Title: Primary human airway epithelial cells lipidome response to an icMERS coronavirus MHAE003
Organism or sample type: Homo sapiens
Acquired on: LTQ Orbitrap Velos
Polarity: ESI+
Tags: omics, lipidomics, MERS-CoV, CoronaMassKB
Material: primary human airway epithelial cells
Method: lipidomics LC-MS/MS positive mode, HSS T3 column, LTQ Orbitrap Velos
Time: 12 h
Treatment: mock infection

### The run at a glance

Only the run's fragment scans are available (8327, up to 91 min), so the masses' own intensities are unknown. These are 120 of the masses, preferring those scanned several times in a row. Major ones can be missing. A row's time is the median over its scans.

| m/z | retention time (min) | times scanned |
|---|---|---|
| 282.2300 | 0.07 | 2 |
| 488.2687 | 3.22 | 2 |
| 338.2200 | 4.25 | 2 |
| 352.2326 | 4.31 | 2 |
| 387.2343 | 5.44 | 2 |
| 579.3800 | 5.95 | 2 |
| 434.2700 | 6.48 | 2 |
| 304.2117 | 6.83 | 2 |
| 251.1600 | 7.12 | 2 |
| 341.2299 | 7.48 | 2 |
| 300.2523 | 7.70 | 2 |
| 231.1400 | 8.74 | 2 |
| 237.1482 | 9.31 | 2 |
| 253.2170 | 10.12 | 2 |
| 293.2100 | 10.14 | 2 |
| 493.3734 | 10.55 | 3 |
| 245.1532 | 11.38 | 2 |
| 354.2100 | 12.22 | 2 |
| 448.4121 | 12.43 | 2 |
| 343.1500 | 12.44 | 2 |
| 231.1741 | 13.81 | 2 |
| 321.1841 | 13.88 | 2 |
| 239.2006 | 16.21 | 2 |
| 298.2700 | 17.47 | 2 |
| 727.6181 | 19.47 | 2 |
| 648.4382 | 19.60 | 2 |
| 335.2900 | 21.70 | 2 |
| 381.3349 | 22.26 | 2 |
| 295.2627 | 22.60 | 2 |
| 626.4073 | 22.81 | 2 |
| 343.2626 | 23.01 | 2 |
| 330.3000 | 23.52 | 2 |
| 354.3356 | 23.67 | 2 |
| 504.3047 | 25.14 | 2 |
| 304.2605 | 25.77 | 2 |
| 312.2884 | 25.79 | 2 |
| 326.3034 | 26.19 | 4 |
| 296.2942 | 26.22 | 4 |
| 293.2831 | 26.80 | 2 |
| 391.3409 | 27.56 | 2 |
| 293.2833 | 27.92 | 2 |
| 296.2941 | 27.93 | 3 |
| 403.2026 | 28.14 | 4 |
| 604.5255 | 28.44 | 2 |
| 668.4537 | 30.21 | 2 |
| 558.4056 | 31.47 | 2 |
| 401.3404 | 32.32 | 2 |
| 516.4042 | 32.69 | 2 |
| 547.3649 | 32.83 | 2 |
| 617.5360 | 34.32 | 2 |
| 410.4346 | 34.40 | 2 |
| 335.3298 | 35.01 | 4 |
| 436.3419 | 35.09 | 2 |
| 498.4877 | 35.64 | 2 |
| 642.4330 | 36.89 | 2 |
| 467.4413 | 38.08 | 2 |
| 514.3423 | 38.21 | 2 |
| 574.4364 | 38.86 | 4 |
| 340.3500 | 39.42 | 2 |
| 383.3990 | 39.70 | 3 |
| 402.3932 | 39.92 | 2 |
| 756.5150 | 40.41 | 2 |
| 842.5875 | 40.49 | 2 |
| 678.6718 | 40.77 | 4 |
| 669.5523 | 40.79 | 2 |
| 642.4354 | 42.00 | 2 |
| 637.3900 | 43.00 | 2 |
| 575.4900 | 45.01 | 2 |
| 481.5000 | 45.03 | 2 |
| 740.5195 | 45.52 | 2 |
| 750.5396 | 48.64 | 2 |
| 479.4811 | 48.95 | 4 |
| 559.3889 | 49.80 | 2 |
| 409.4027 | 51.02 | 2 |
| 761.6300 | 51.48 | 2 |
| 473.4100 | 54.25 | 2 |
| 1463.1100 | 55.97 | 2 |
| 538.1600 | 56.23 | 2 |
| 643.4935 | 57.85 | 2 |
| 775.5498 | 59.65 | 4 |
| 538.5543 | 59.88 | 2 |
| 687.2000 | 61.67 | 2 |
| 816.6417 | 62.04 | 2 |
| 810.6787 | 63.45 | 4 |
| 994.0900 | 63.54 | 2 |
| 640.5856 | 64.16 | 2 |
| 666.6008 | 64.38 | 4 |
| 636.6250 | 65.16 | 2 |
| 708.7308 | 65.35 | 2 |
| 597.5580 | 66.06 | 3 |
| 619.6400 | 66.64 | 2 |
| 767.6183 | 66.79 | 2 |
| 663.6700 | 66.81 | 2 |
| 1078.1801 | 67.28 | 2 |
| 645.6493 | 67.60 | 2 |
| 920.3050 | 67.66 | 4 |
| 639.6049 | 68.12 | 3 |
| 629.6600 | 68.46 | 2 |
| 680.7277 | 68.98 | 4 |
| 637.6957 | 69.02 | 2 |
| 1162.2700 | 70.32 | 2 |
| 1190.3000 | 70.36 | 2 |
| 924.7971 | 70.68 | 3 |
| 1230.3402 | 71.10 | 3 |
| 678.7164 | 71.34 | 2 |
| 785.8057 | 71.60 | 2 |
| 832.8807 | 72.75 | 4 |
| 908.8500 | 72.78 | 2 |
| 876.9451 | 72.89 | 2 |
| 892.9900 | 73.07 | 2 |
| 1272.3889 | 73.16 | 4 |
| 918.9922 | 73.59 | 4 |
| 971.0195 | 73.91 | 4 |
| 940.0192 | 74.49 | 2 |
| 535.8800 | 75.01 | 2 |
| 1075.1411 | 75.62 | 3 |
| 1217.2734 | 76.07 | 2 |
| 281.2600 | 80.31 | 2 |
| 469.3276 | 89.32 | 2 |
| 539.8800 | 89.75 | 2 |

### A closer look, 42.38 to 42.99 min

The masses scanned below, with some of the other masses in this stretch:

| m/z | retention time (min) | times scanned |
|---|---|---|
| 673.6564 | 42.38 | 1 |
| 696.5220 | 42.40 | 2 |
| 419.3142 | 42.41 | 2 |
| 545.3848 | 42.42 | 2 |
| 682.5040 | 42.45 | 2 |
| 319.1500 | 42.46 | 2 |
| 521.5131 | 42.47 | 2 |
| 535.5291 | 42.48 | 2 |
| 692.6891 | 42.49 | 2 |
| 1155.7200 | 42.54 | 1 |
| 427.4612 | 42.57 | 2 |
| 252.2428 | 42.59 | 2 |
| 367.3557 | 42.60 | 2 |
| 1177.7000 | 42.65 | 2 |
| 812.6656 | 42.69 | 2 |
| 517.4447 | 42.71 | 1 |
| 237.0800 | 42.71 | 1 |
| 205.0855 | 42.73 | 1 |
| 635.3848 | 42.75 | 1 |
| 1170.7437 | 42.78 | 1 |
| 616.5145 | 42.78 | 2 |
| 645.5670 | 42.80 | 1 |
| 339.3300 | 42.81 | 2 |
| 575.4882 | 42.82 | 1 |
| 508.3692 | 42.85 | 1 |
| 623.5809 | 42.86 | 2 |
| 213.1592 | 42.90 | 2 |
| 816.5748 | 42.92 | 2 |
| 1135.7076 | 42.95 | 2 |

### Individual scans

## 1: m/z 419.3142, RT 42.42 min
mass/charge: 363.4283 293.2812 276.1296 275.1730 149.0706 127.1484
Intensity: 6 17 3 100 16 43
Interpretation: The ion is C26H43O4+. This scan alone may not settle the call. Some main peaks are unassigned, so the spectrum may be mixed.

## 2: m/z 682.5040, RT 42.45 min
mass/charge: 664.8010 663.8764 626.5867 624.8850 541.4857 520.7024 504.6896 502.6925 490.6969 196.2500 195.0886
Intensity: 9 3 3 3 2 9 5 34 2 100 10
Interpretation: Likely inorganic or metal-containing ion. Estimated probability 0.65.

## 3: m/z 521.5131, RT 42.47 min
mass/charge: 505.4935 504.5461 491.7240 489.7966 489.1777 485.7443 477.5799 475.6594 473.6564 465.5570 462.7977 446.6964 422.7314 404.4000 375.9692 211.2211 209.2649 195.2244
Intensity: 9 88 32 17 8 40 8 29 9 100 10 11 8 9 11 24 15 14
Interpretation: Likely inorganic or metal-containing ion. Estimated probability 0.65.

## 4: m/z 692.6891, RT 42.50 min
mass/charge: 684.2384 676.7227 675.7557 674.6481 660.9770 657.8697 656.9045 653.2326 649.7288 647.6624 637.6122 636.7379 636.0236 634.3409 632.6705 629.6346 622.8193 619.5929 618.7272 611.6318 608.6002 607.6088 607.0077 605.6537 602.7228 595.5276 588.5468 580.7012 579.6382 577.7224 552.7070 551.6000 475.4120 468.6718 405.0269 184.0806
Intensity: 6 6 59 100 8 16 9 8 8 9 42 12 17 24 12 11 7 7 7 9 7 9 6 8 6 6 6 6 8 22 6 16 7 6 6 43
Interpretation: Likely inorganic or metal-containing ion. Estimated probability 0.65.

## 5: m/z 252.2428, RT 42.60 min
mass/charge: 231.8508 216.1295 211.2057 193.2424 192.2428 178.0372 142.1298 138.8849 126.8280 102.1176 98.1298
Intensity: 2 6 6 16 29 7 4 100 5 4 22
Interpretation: The ion is C15H30N3+. This scan alone may not settle the call. Some main peaks are unassigned, so the spectrum may be mixed.

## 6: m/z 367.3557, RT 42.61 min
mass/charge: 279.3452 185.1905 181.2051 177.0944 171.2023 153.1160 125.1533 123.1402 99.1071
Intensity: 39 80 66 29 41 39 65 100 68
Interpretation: Tentative composition C24H47O2+. Some main peaks are unassigned, so the spectrum may be mixed.

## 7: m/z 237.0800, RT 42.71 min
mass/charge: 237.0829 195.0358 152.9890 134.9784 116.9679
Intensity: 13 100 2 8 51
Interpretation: Likely inorganic or metal-containing ion. Estimated probability 0.93.

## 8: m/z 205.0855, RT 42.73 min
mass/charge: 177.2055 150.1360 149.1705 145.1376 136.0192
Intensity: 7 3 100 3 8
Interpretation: Tentative composition C12H13O3+. Some main peaks are unassigned, so the spectrum may be mixed.

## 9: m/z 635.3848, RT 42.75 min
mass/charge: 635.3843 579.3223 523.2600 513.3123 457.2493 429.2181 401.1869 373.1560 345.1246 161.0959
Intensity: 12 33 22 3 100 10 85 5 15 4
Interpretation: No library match. Formula candidates: C39H56O5P+ 0.14. Mass differences fit C4H8 to 579.3223.

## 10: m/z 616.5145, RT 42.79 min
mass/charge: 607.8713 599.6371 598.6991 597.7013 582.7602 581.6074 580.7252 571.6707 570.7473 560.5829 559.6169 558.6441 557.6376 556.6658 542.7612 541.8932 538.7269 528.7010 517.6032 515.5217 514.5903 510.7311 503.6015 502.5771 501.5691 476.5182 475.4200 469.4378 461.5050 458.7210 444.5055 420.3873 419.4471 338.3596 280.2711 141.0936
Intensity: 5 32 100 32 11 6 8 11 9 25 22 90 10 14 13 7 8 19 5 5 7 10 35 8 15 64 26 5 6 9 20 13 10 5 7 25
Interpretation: Likely inorganic or metal-containing ion. Estimated probability 0.65.

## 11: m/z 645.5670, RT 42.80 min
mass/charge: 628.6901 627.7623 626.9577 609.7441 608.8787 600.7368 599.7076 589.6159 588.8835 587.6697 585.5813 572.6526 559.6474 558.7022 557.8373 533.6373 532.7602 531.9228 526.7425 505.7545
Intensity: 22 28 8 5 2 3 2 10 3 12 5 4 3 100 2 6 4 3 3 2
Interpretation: Likely inorganic or metal-containing ion. Estimated probability 0.65.

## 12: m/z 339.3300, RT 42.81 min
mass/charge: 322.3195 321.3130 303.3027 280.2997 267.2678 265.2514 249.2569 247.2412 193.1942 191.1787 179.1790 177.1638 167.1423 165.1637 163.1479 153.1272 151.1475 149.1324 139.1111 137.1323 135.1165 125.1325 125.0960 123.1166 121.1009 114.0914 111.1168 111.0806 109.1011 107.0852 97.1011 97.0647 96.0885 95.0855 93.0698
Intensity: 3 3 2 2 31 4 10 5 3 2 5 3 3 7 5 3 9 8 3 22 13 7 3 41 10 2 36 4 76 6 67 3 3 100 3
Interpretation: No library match. No formula scored well. By mass alone: 137.1323 C10H17+, 135.1165 C10H15+, 125.1325 C9H17+, 123.1166 C9H15+, 121.1009 C9H13+, 111.1168 C8H15+, 109.1011 C8H13+, 107.0852 C8H11+, 97.1011 C7H13+, 95.0855 C7H11+.

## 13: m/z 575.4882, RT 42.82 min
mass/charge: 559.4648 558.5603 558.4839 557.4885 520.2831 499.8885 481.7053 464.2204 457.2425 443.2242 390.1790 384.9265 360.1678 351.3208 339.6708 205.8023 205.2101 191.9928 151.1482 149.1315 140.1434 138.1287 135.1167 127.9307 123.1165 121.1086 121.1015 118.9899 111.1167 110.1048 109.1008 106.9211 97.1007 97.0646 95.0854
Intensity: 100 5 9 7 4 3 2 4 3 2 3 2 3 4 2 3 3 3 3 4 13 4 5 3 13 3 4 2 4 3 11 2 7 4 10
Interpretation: Tentative composition C34H63N4O3+. This scan alone may not settle the call. Some main peaks are unassigned, so the spectrum may be mixed.

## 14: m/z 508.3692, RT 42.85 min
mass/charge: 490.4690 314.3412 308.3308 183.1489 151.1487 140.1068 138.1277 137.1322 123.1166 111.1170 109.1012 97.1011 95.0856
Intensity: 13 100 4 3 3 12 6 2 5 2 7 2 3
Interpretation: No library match. No formula scored well. By mass alone: 138.1277 C9H16N+, 123.1166 C9H15+, 109.1012 C8H13+.

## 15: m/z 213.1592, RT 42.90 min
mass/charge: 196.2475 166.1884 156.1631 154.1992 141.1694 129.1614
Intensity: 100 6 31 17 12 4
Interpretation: Tentative composition C11H21N2O2+. Some main peaks are unassigned, so the spectrum may be mixed.

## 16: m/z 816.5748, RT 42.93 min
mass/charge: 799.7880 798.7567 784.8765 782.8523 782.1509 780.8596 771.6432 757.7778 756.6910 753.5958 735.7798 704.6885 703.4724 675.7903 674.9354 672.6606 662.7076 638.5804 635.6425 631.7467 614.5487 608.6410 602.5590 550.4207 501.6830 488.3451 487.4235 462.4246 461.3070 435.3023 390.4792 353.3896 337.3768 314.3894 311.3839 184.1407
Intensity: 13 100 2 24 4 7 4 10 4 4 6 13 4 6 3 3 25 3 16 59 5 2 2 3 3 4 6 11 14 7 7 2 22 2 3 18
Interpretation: Tentative composition C44H83NO10P+. This scan alone may not settle the call. Some main peaks are unassigned, so the spectrum may be mixed.

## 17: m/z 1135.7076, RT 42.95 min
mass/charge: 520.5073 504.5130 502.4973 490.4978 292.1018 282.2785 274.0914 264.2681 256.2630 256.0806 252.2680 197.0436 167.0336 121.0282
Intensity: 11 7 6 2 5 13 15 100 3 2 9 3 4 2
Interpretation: [M+H-H2O]+ of C57H104N2O21; a weak lead is GM3 d18:1/16:0, CCCCCCCCCCCCCC=CC(O)C(COC1OC(CO)C(OC2OC(CO)C(O)C(OC3(C(=O)O)CC(O)C(NC(C)=O)C(C(O)C(O)CO)O3)C2O)C(O)C1O)NC(=O)CCCCCCCCCCCCCCC or something close to it. Estimated probability 0.51. Class: Sphingolipids.
Structure candidates for C57H104N2O21 [M+H-H2O]+, most likely first: GM3 d18:1/16:0, CCCCCCCCCCCCCC=CC(O)C(COC1OC(CO)C(OC2OC(CO)C(O)C(OC3(C(=O)O)CC(O)C(NC(C)=O)C(C(O)C(O)CO)O3)C2O)C(O)C1O)NC(=O)CCCCCCCCCCCCCCC (0.30); not listed (0.70)
Annotated peaks: 504.5130 = C34H66NO+; 502.4973 = C34H64NO+; 292.1018 = C11H18NO8+; 282.2785 = C18H36NO+; 274.0914 = C11H16NO7+; 264.2681 = C18H34N+; 252.2680 = C17H34N+

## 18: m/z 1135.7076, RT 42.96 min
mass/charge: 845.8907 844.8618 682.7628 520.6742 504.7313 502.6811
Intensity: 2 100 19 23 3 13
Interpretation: Tentative composition C57H103N2O20+. This scan alone may not settle the call. Some main peaks are unassigned, so the spectrum may be mixed.

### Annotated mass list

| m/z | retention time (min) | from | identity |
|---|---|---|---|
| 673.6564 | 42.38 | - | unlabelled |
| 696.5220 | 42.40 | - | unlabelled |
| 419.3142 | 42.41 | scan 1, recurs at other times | probably C26H43O4+ (the spectrum may be mixed) (perhaps background, or a peak's tail) |
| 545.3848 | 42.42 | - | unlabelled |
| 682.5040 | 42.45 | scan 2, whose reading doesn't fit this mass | unlabelled |
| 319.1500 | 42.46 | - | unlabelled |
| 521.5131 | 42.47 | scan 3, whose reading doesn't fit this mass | unlabelled |
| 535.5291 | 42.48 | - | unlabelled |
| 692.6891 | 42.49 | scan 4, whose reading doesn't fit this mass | unlabelled |
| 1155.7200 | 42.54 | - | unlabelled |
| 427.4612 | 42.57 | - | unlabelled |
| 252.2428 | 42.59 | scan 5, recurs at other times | probably C15H30N3+ (the spectrum may be mixed) (perhaps background, or a peak's tail) |
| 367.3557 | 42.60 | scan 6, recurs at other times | tentatively C24H47O2+ (the spectrum may be mixed) (perhaps background, or a peak's tail) |
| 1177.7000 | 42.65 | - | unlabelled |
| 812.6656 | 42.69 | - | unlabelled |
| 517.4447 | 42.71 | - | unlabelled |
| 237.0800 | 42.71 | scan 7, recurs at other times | probably an inorganic or metal-containing ion (perhaps background, or a peak's tail) |
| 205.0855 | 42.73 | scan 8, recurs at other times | tentatively C12H13O3+ (the spectrum may be mixed) (perhaps background, or a peak's tail) |
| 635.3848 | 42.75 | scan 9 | unlabelled |
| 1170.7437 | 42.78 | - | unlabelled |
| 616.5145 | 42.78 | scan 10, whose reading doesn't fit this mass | unlabelled |
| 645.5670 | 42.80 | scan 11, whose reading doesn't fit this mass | unlabelled |
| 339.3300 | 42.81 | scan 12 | unlabelled |
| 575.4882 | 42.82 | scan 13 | tentatively C34H63N4O3+ (the spectrum may be mixed) |
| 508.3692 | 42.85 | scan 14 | unlabelled |
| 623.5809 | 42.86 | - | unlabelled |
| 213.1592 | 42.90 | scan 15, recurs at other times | tentatively C11H21N2O2+ (the spectrum may be mixed) (perhaps background, or a peak's tail) |
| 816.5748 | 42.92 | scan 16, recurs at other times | tentatively C44H83NO10P+ (the spectrum may be mixed) (perhaps background, or a peak's tail) |
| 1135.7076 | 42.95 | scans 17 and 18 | tentatively GM3 d18:1/16:0 or an isomer, C57H104N2O21 [M+H-H2O]+ |